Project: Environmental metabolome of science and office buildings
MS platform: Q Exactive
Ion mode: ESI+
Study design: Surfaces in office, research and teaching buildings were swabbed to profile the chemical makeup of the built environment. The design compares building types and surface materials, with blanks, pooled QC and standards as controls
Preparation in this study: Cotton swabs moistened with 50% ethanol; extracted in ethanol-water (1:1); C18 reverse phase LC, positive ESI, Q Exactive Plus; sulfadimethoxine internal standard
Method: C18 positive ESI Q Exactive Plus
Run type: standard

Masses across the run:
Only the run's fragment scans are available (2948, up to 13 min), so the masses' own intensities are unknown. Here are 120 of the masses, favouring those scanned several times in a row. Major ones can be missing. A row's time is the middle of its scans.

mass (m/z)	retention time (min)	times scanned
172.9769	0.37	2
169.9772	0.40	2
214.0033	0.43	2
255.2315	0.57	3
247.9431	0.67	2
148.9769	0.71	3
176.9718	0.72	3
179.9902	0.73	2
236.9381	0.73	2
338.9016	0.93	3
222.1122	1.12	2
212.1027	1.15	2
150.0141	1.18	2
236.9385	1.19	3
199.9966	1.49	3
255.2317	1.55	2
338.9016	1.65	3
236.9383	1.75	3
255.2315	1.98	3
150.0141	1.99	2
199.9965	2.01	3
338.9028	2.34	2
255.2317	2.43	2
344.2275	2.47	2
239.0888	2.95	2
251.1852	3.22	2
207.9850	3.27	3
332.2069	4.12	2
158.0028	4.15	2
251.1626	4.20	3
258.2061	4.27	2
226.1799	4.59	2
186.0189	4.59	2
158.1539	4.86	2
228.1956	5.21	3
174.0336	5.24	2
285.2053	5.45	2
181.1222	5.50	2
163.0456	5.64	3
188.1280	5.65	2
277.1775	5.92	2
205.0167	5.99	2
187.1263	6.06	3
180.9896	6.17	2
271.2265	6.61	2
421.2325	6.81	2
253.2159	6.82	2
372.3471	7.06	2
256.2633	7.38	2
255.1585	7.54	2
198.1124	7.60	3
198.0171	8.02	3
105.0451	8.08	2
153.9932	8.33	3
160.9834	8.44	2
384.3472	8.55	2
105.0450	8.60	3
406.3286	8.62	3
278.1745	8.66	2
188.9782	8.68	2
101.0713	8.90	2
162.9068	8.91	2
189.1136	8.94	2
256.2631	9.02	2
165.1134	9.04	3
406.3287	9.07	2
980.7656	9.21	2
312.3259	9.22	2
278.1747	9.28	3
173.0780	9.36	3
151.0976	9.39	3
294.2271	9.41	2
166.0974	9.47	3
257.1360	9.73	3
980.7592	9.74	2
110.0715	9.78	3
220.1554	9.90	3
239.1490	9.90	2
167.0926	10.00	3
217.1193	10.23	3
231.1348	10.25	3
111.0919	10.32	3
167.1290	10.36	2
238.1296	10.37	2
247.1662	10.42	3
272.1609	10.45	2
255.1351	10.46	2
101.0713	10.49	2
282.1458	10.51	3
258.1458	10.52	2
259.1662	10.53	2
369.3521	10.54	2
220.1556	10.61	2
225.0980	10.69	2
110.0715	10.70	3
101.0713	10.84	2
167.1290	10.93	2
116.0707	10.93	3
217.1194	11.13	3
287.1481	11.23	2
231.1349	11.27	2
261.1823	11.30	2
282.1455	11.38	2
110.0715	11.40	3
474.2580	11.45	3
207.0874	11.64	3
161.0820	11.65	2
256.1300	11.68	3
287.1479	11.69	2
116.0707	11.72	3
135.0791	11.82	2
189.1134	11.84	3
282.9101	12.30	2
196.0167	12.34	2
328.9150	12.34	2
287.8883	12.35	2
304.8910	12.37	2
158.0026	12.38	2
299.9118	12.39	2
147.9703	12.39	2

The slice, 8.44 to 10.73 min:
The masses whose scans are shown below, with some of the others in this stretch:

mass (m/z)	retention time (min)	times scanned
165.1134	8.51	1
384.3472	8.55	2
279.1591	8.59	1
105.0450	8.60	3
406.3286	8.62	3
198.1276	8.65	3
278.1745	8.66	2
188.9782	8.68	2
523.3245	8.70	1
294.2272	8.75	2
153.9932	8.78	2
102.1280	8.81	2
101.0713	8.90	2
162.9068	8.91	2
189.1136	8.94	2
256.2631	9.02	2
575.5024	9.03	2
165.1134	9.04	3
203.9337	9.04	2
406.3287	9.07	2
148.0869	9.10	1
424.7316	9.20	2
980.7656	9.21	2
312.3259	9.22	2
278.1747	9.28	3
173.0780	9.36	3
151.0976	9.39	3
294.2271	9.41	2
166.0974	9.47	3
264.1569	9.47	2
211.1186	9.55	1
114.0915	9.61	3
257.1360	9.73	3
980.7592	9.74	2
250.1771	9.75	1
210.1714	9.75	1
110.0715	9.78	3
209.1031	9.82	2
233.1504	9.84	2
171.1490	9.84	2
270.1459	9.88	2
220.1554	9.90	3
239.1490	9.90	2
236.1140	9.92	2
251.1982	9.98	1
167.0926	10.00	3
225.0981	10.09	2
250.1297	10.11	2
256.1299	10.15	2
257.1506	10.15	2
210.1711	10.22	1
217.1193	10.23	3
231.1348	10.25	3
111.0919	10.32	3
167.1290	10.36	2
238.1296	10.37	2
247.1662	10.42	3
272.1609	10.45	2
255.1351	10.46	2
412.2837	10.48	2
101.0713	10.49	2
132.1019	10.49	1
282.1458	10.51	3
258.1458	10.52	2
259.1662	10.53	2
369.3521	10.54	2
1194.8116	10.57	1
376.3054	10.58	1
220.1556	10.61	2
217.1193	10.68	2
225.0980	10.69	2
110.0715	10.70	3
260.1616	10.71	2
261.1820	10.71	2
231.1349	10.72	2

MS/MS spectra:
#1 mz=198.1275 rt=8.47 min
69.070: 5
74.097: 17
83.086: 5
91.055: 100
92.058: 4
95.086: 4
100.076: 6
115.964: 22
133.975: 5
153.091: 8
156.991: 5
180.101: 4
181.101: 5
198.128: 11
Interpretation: Ion formula C14H16N+; adduct and structure open. (p = 1.00).
Annotated peaks: 69.070 = C5H9+ loss of C9H7N; 83.086 = C6H11+ loss of C8H5N; 91.055 = C7H7+ loss of C7H9N; 181.101 = C14H13+ loss of NH3; 198.128 = C14H16N+ precursor

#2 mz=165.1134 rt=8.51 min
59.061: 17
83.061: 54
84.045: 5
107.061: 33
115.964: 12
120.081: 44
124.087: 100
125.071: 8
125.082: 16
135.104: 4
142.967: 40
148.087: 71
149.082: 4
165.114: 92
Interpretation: Ion formula C8H13N4+; adduct and structure open. (p = 1.00).
Annotated peaks: 59.061 = C2H7N2+ loss of C6H6N2; 83.061 = C4H7N2+ loss of C4H6N2; 107.061 = C6H7N2+ loss of C2H6N2; 124.087 = C6H10N3+ loss of C2H3N; 125.082 = C5H9N4+ loss of C3H4; 148.087 = C8H10N3+ loss of NH3; 149.082 = C7H9N4+ loss of CH4; 165.114 = C8H13N4+ precursor

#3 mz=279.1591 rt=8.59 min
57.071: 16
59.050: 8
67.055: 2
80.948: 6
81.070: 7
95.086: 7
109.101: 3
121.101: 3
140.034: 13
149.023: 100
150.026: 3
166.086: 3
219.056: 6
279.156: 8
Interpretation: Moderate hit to Dibutyl phthalate, CCCCOC(=O)c1ccccc1C(=O)OCCCC; C16H22O4 as [M+H]+. The formula is firmer than the structure. Alternative with the same formula: O=C1CCC2(CC1)OOC1(O2)C2CC3CC(C2)CC1C3. (Benzenoids / Benzene and substituted derivatives).
Annotated peaks: 57.071 = C4H9+; 67.055 = C5H7+; 81.070 = C6H9+ loss of C10H14O4; 95.086 = C7H11+ loss of C9H12O4; 109.101 = C8H13+ loss of C8H10O4; 121.101 = C9H13+ loss of C7H10O4; 149.023 = C8H5O3+ loss of C8H18O

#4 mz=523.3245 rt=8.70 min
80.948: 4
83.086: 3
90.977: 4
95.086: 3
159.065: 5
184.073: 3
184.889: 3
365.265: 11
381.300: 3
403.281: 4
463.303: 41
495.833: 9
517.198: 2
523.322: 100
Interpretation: Ion C27H48NaO8+, likely [M+Na]+ of C27H48O8; structure open. (p = 0.96).
Annotated peaks: 83.086 = C6H11+; 95.086 = C7H11+; 159.065 = C7H11O4+; 365.265 = C20H38NaO4+ loss of C7H10O4; 463.303 = C25H44NaO6+ loss of C2H4O2; 523.322 = C27H48NaO8+ precursor
Chance of each structure for C27H48O8 [M+Na]+: 2,3-diacetyloxypropyl 12-acetyloxyoctadecanoate, CCCCCCC(CCCCCCCCCCC(=O)OCC(COC(C)=O)OC(C)=O)OC(C)=O, p=0.19; 1,3-diacetyloxypropan-2-yl 10-acetyloxyoctadecanoate, CCCCCCCCC(CCCCCCCCC(=O)OC(COC(C)=O)COC(C)=O)OC(C)=O, p=0.04; CCCCCCCC(CCCCCCCCCC(=O)OCC(COC(C)=O)OC(C)=O)OC(C)=O, p=0.04; 1,3-diacetyloxypropan-2-yl 12-acetyloxyoctadecanoate, CCCCCCC(CCCCCCCCCCC(=O)OC(COC(C)=O)COC(C)=O)OC(C)=O, p=0.04; 1,3-diacetyloxypropan-2-yl 9-acetyloxyoctadecanoate, CCCCCCCCCC(CCCCCCCC(=O)OC(COC(C)=O)COC(C)=O)OC(C)=O, p=0.04; not listed, p=0.65

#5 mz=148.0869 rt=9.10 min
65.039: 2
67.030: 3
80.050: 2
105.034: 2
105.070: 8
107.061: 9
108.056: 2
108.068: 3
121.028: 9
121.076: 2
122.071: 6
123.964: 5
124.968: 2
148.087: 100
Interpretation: Ion formula C8H10N3+; adduct and structure open. (p = 0.99).
Annotated peaks: 65.039 = C5H5+ loss of C3H5N3; 67.030 = C3H3N2+ loss of C5H7N; 80.050 = C5H6N+ loss of C3H4N2; 107.061 = C6H7N2+ loss of C2H3N; 108.056 = C5H6N3+ loss of C3H4; 108.068 = C6H8N2+•; 121.076 = C7H9N2+ loss of HCN; 122.071 = C6H8N3+ loss of C2H2; 148.087 = C8H10N3+ precursor

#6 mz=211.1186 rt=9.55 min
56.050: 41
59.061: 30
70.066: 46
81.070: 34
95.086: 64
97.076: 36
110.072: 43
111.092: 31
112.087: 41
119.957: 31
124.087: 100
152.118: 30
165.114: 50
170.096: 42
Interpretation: Tentative composition C9H15N4O2+. (p = 0.75).
Annotated peaks: 56.050 = C3H6N+ loss of C6H9N3O2; 59.061 = C2H7N2+ loss of C7H8N2O2; 70.066 = C4H8N+ loss of C5H7N3O2; 81.070 = C6H9+ loss of C3H6N4O2; 95.086 = C7H11+ loss of C2H4N4O2; 97.076 = C5H9N2+ loss of C4H6N2O2; 110.072 = C5H8N3+ loss of C4H7NO2; 111.092 = C6H11N2+ loss of C3H4N2O2; 112.087 = C5H10N3+ loss of C4H5NO2; 124.087 = C6H10N3+ loss of C3H5NO2; 152.118 = C8H14N3+ loss of CHNO2; 165.114 = C8H13N4+ loss of CH2O2

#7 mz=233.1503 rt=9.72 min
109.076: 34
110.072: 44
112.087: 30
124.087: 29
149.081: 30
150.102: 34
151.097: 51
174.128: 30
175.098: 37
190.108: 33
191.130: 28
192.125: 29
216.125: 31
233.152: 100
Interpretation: Tentative composition C11H17N6+. Another ion of the same compound would help confirm this. (p = 0.89).
Annotated peaks: 109.076 = C6H9N2+ loss of C5H8N4; 110.072 = C5H8N3+ loss of C6H9N3; 112.087 = C5H10N3+ loss of C6H7N3; 124.087 = C6H10N3+ loss of C5H7N3; 150.102 = C8H12N3+ loss of C3H5N3; 151.097 = C7H11N4+ loss of C4H6N2; 175.098 = C9H11N4+ loss of C2H6N2; 190.108 = C9H12N5+ loss of C2H5N; 191.130 = C10H15N4+ loss of CH2N2; 192.125 = C9H14N5+ loss of C2H3N; 216.125 = C11H14N5+ loss of NH3; 233.152 = C11H17N6+ precursor

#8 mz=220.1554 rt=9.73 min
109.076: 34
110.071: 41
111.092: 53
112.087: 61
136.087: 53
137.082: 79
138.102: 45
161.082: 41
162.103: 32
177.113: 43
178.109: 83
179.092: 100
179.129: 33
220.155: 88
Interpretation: Tentative composition C11H18N5+. (p = 0.52).
Annotated peaks: 109.076 = C6H9N2+ loss of C5H9N3; 110.071 = C5H8N3+ loss of C6H10N2; 111.092 = C6H11N2+ loss of C5H7N3; 112.087 = C5H10N3+ loss of C6H8N2; 136.087 = C7H10N3+ loss of C4H8N2; 137.082 = C6H9N4+ loss of C5H9N; 138.102 = C7H12N3+ loss of C4H6N2; 161.082 = C8H9N4+ loss of C3H9N; 162.103 = C9H12N3+ loss of C2H6N2; 178.109 = C8H12N5+ loss of C3H6; 179.129 = C9H15N4+ loss of C2H3N; 220.155 = C11H18N5+ precursor

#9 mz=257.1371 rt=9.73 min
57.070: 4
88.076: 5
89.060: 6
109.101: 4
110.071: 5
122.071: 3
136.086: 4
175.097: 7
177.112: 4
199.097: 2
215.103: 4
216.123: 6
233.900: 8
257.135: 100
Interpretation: Small ions: 110.071 C5H8N3+, 109.101 C8H13+, 89.060 C4H9O2+, 88.076 C4H10NO+, 57.070 C4H9+. Possible markers: 110.071 (histidine immonium), 89.060 (polyethylene glycol unit).

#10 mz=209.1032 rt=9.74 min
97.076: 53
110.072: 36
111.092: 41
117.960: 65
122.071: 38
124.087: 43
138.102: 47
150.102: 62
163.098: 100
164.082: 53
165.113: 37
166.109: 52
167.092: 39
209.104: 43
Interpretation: Tentative composition C9H13N4O2+. (p = 0.78).
Annotated peaks: 97.076 = C5H9N2+ loss of C4H4N2O2; 110.072 = C5H8N3+ loss of C4H5NO2; 111.092 = C6H11N2+ loss of C3H2N2O2; 122.071 = C6H8N3+ loss of C3H5NO2; 124.087 = C6H10N3+ loss of C3H3NO2; 138.102 = C7H12N3+ loss of C2HNO2; 150.102 = C8H12N3+ loss of CHNO2; 163.098 = C8H11N4+ loss of CH2O2; 164.082 = C8H10N3O+ loss of CH3NO; 165.113 = C8H13N4+ loss of CO2; 209.104 = C9H13N4O2+ precursor

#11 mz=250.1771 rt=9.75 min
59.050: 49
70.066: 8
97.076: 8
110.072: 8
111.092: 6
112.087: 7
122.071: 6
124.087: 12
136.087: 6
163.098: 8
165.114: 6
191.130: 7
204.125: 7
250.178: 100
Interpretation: Tentatively 13-aminotridec-8-enoic acid, NCCCCC=CCCCCCCC(=O)O or a related isomer (C13H25NO2, [M+Na]+). (p = 0.62). Class: Fatty Acyls. Another ion of the same compound would help confirm this.
Annotated peaks: 59.050 = C3H7O+ loss of C10H18NNaO; 70.066 = C4H8N+ loss of C9H17NaO2; 250.178 = C13H25NNaO2+ precursor

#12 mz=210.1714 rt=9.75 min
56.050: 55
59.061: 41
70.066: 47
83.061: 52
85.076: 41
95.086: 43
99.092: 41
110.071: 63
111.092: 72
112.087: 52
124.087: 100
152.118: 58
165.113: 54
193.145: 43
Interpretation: Ion C10H20N5+; neutral C10H19N5, RDBE 4; structure open.
Annotated peaks: 56.050 = C3H6N+ loss of C7H14N4; 59.061 = C2H7N2+ loss of C8H13N3; 70.066 = C4H8N+ loss of C6H12N4; 83.061 = C4H7N2+ loss of C6H13N3; 85.076 = C4H9N2+ loss of C6H11N3; 95.086 = C7H11+ loss of C3H9N5; 99.092 = C5H11N2+ loss of C5H9N3; 110.071 = C5H8N3+ loss of C5H12N2; 111.092 = C6H11N2+ loss of C4H9N3; 112.087 = C5H10N3+ loss of C5H10N2; 124.087 = C6H10N3+ loss of C4H10N2; 152.118 = C8H14N3+ loss of C2H6N2; 165.113 = C8H13N4+ loss of C2H7N; 193.145 = C10H17N4+ loss of NH3

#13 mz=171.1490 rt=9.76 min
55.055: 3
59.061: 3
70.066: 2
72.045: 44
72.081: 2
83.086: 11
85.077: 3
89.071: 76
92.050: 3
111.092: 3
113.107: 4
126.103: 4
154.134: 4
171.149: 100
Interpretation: [M+H]+ of C9H18N2O; best candidate, uncertain: 3-Cyclohexyl-1,1-dimethylurea, CN(C)C(=O)NC1CCCCC1. (p = 0.66).
Annotated peaks: 72.045 = C3H6NO+ loss of C6H13N; 83.086 = C6H11+ loss of C3H8N2O; 89.071 = C3H9N2O+ loss of C6H10; 111.092 = C6H11N2+ loss of C3H8O; 113.107 = C6H13N2+ loss of C3H6O; 171.149 = C9H19N2O+ precursor
Chance of each structure for C9H18N2O [M+H]+: 3-Cyclohexyl-1,1-dimethylurea, CN(C)C(=O)NC1CCCCC1, p=0.66; not listed, p=0.34

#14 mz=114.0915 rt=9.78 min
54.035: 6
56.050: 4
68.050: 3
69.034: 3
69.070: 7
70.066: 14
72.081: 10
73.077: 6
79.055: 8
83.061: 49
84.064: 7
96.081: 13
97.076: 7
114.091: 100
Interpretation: Ion C6H12NO+, likely [M+H]+ of C6H11NO; structure open.

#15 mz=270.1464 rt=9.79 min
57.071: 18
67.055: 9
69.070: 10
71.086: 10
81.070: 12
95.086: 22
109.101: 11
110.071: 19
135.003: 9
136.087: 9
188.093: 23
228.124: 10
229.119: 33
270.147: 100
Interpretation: Small ions: 136.087 C7H10N3+, 110.071 C5H8N3+, 109.101 C8H13+, 95.086 C7H11+, 81.070 C6H9+, 71.086 C5H11+, 69.070 C5H9+, 67.055 C5H7+, 57.071 C4H9+. Possible markers: 110.071 (histidine immonium). Candidate ion formulas, none certain: C13H16N7+ 0.14.

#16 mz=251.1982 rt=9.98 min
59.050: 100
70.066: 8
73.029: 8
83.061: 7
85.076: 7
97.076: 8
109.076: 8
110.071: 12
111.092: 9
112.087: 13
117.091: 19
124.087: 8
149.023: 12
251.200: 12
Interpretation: Small ions: 124.087 C6H10N3+, 117.091 C6H13O2+, 112.087 C5H10N3+, 110.071 C5H8N3+, 73.029 C3H5O2+, 59.050 C3H7O+.

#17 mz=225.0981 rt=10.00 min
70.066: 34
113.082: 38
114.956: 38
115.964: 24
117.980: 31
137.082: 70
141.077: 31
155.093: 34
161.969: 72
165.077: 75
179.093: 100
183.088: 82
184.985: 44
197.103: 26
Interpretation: Ion C9H13N4O3+, likely [M+H]+ of C9H12N4O3; structure open. (p = 0.71).
Annotated peaks: 70.066 = C4H8N+ loss of C5H5N3O3; 113.082 = C4H9N4+ loss of C5H4O3; 137.082 = C6H9N4+ loss of C3H4O3; 141.077 = C5H9N4O+ loss of C4H4O2; 155.093 = C6H11N4O+ loss of C3H2O2; 165.077 = C7H9N4O+ loss of C2H4O2; 179.093 = C8H11N4O+ loss of CH2O2; 183.088 = C7H11N4O2+ loss of C2H2O; 197.103 = C8H13N4O2+ loss of CO

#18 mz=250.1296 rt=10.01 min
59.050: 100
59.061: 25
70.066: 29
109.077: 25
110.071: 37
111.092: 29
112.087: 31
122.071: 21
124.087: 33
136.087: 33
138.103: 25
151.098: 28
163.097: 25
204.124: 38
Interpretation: Tentative composition C11H16N5O2+. (p = 0.52).
Annotated peaks: 59.050 = C3H7O+ loss of C8H9N5O; 59.061 = C2H7N2+ loss of C9H9N3O2; 70.066 = C4H8N+ loss of C7H8N4O2; 109.077 = C6H9N2+ loss of C5H7N3O2; 110.071 = C5H8N3+ loss of C6H8N2O2; 111.092 = C6H11N2+ loss of C5H5N3O2; 112.087 = C5H10N3+ loss of C6H6N2O2; 122.071 = C6H8N3+ loss of C5H8N2O2; 124.087 = C6H10N3+ loss of C5H6N2O2; 136.087 = C7H10N3+ loss of C4H6N2O2; 138.103 = C7H12N3+ loss of C4H4N2O2; 151.098 = C7H11N4+ loss of C4H5NO2; 163.097 = C8H11N4+ loss of C3H5NO2; 204.124 = C10H14N5+ loss of CH2O2

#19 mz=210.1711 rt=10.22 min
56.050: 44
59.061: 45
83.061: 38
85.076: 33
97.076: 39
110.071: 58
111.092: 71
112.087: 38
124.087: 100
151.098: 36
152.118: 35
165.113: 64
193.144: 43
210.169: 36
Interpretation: Tentative composition C10H20N5+. (p = 0.56).
Annotated peaks: 56.050 = C3H6N+ loss of C7H14N4; 59.061 = C2H7N2+ loss of C8H13N3; 83.061 = C4H7N2+ loss of C6H13N3; 85.076 = C4H9N2+ loss of C6H11N3; 97.076 = C5H9N2+ loss of C5H11N3; 110.071 = C5H8N3+ loss of C5H12N2; 111.092 = C6H11N2+ loss of C4H9N3; 112.087 = C5H10N3+ loss of C5H10N2; 124.087 = C6H10N3+ loss of C4H10N2; 151.098 = C7H11N4+ loss of C3H9N; 152.118 = C8H14N3+ loss of C2H6N2; 165.113 = C8H13N4+ loss of C2H7N; 193.144 = C10H17N4+ loss of NH3; 210.169 = C10H20N5+ precursor

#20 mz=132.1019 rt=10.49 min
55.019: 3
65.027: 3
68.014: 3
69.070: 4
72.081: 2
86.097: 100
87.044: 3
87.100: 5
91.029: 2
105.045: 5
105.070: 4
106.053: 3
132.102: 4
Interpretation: Tentatively Leucine, CC(C)CC(N)C(=O)O or a related isomer (C6H13NO2, [M+H]+). (p = 0.52). Class: Carboxylic acids and derivatives.
Annotated peaks: 86.097 = C5H12N+ loss of CH2O2; 132.102 = C6H14NO2+ precursor

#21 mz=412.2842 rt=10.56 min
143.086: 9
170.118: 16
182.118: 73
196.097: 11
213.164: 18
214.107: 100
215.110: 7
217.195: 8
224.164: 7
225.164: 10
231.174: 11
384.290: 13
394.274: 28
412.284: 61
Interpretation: Ion formula C26H38NO3+; adduct and structure open. (p = 0.99). Class: Prenol lipids.
Annotated peaks: 143.086 = C11H11+; 170.118 = C9H16NO2+; 182.118 = C10H16NO2+; 196.097 = C10H14NO3+; 213.164 = C16H21+ loss of C10H17NO3; 217.195 = C16H25+ loss of C10H13NO3; 224.164 = C13H22NO2+ loss of C13H16O; 225.164 = C17H21+ loss of C9H17NO3; 231.174 = C16H23O+ loss of C10H15NO2; 384.290 = C25H38NO2+ loss of CO; 394.274 = C26H36NO2+ loss of H2O; 412.284 = C26H38NO3+ precursor

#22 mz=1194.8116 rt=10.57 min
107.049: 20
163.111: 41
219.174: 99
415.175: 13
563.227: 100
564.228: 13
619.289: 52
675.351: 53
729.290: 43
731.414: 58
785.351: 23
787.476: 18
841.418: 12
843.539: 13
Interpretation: Tentative composition C73H112NO12+. (p = 0.69).
Annotated peaks: 107.049 = C7H7O+; 163.111 = C11H15O+; 219.174 = C15H23O+; 415.175 = C23H27O7+; 675.351 = C40H51O9+; 729.290 = C41H45O12+; 731.414 = C44H59O9+; 785.351 = C45H53O12+; 787.476 = C48H67O9+; 841.418 = C49H61O12+; 843.539 = C52H75O9+

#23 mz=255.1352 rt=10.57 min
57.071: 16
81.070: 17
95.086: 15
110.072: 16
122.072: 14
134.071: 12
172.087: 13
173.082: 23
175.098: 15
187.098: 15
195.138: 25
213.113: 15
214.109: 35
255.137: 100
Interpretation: Small ions: 172.087 C10H10N3+, 134.071 C7H8N3+, 122.072 C6H8N3+, 110.072 C5H8N3+, 95.086 C7H11+, 81.070 C6H9+, 57.071 C4H9+. Possible markers: 110.072 (histidine immonium).

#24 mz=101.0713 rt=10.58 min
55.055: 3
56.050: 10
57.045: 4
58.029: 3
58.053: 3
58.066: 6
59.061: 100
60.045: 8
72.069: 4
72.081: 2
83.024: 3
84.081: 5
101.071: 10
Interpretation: Ion C4H9N2O+, likely [M+H]+ of C4H8N2O; structure open. (p = 0.81).
Annotated peaks: 56.050 = C3H6N+ loss of CH3NO; 57.045 = C2H5N2+ loss of C2H4O; 58.066 = C3H8N+ loss of HNCO; 59.061 = C2H7N2+ loss of C2H2O; 60.045 = C2H6NO+ loss of C2H3N; 101.071 = C4H9N2O+ precursor

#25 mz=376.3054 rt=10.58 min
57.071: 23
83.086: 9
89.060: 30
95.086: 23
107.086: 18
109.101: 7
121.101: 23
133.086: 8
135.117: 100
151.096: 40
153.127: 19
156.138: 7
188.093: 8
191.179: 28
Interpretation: Ion C20H42NO5+, likely [M+NH4]+ of C20H38O5; structure open. (p = 0.85).
Annotated peaks: 57.071 = C4H9+; 83.086 = C6H11+; 95.086 = C7H11+; 107.086 = C8H11+; 109.101 = C8H13+; 121.101 = C9H13+; 135.117 = C10H15+; 151.096 = C6H15O4+; 153.127 = C10H17O+; 156.138 = C9H18NO+; 188.093 = C8H14NO4+; 191.179 = C14H23+

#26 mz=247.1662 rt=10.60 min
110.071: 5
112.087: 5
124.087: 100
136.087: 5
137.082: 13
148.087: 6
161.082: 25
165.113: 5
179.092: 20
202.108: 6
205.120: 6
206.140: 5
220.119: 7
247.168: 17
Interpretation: Tentative composition C12H19N6+. Another ion of the same compound would help confirm this. (p = 0.86).
Annotated peaks: 110.071 = C5H8N3+ loss of C7H11N3; 112.087 = C5H10N3+ loss of C7H9N3; 124.087 = C6H10N3+ loss of C6H9N3; 136.087 = C7H10N3+ loss of C5H9N3; 137.082 = C6H9N4+ loss of C6H10N2; 148.087 = C8H10N3+ loss of C4H9N3; 161.082 = C8H9N4+ loss of C4H10N2; 165.113 = C8H13N4+ loss of C4H6N2; 205.120 = C9H13N6+ loss of C3H6; 206.140 = C10H16N5+ loss of C2H3N; 247.168 = C12H19N6+ precursor

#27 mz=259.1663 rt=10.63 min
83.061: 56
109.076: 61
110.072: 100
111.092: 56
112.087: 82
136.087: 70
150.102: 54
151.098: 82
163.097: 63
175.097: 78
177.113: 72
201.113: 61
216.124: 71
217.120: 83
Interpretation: Neutral losses: C3H6 to 217.120. Small ions: 136.087 C7H10N3+, 112.087 C5H10N3+, 111.092 C6H11N2+, 110.072 C5H8N3+, 109.076 C6H9N2+, 83.061 C4H7N2+. Possible markers: 110.072 (histidine immonium). Candidate ion formulas, none certain: C13H19N6+ 0.22.

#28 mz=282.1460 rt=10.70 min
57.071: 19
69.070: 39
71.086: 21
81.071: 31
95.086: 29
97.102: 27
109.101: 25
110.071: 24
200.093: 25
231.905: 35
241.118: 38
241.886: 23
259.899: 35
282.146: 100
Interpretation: Small ions: 110.071 C5H8N3+, 109.101 C8H13+, 97.102 C7H13+, 95.086 C7H11+, 71.086 C5H11+, 69.070 C5H9+, 57.071 C4H9+. Possible markers: 110.071 (histidine immonium).

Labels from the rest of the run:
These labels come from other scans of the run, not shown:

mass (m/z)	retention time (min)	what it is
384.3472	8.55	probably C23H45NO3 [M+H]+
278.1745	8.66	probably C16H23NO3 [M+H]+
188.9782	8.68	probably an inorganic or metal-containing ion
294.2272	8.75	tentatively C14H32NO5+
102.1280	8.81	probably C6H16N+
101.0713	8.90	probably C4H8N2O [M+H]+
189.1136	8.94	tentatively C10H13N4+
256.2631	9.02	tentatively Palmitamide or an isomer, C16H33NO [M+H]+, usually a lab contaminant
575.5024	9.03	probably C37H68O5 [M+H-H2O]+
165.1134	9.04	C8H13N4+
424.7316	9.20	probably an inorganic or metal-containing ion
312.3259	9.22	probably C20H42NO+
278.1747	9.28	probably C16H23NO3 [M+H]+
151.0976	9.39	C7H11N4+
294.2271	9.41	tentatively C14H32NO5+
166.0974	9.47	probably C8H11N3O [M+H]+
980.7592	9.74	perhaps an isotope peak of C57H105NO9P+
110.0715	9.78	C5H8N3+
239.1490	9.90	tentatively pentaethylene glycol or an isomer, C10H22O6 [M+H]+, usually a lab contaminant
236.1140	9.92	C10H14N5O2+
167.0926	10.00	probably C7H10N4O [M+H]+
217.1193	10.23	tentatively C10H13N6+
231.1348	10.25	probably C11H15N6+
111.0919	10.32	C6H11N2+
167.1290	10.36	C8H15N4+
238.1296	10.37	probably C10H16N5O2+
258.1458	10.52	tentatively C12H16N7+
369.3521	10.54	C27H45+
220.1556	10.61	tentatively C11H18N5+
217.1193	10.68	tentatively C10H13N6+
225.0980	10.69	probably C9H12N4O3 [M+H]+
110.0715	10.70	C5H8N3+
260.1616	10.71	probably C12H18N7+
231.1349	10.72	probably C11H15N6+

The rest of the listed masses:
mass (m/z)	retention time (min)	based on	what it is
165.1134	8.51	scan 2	C8H13N4+
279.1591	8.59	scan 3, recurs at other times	tentatively Dibutyl phthalate or an isomer, C16H22O4 [M+H]+, usually a lab contaminant (perhaps background, or a peak's tail)
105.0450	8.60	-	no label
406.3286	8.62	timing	probably [M+Na]+ of the molecule that gives 384.3472 (C23H45NO3)
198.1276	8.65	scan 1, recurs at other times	C14H16N+ (perhaps background, or a peak's tail)
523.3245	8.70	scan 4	probably C27H48O8 [M+Na]+
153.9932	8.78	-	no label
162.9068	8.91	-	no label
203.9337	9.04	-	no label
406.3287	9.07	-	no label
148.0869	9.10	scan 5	C8H10N3+
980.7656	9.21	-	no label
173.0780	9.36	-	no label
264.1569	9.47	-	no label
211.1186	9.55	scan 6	tentatively C9H15N4O2+
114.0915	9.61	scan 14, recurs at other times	probably C6H11NO [M+H]+ (perhaps background, or a peak's tail)
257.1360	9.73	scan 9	no label
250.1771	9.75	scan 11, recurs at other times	tentatively 13-aminotridec-8-enoic acid or an isomer, C13H25NO2 [M+Na]+ (perhaps background, or a peak's tail)
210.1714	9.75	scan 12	C10H20N5+
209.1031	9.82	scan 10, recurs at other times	tentatively C9H13N4O2+ (perhaps background, or a peak's tail)
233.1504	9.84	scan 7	tentatively C11H17N6+
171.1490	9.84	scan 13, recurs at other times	tentatively 3-Cyclohexyl-1,1-dimethylurea, C9H18N2O [M+H]+ (perhaps background, or a peak's tail)
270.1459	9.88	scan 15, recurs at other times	no label (perhaps background, or a peak's tail)
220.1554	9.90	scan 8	tentatively C11H18N5+
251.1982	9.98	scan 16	no label
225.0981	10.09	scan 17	probably C9H12N4O3 [M+H]+
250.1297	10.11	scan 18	tentatively C11H16N5O2+
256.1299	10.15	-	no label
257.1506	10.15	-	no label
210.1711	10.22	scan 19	tentatively C10H20N5+
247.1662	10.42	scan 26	tentatively C12H19N6+
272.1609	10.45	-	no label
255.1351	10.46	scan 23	no label
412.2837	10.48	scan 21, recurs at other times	C26H38NO3+ (perhaps background, or a peak's tail)
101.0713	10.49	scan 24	probably C4H8N2O [M+H]+
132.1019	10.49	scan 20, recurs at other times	tentatively Leucine or an isomer, C6H13NO2 [M+H]+ (perhaps background, or a peak's tail)
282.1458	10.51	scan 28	no label
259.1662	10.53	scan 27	no label
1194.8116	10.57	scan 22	tentatively C73H112NO12+
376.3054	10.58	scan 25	probably C20H38O5 [M+NH4]+
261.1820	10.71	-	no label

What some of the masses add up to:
- At 8.55 min, 2 masses probably come from one molecule, C23H45NO3: 384.3472 [M+H]+ and 406.3286 [M+Na]+.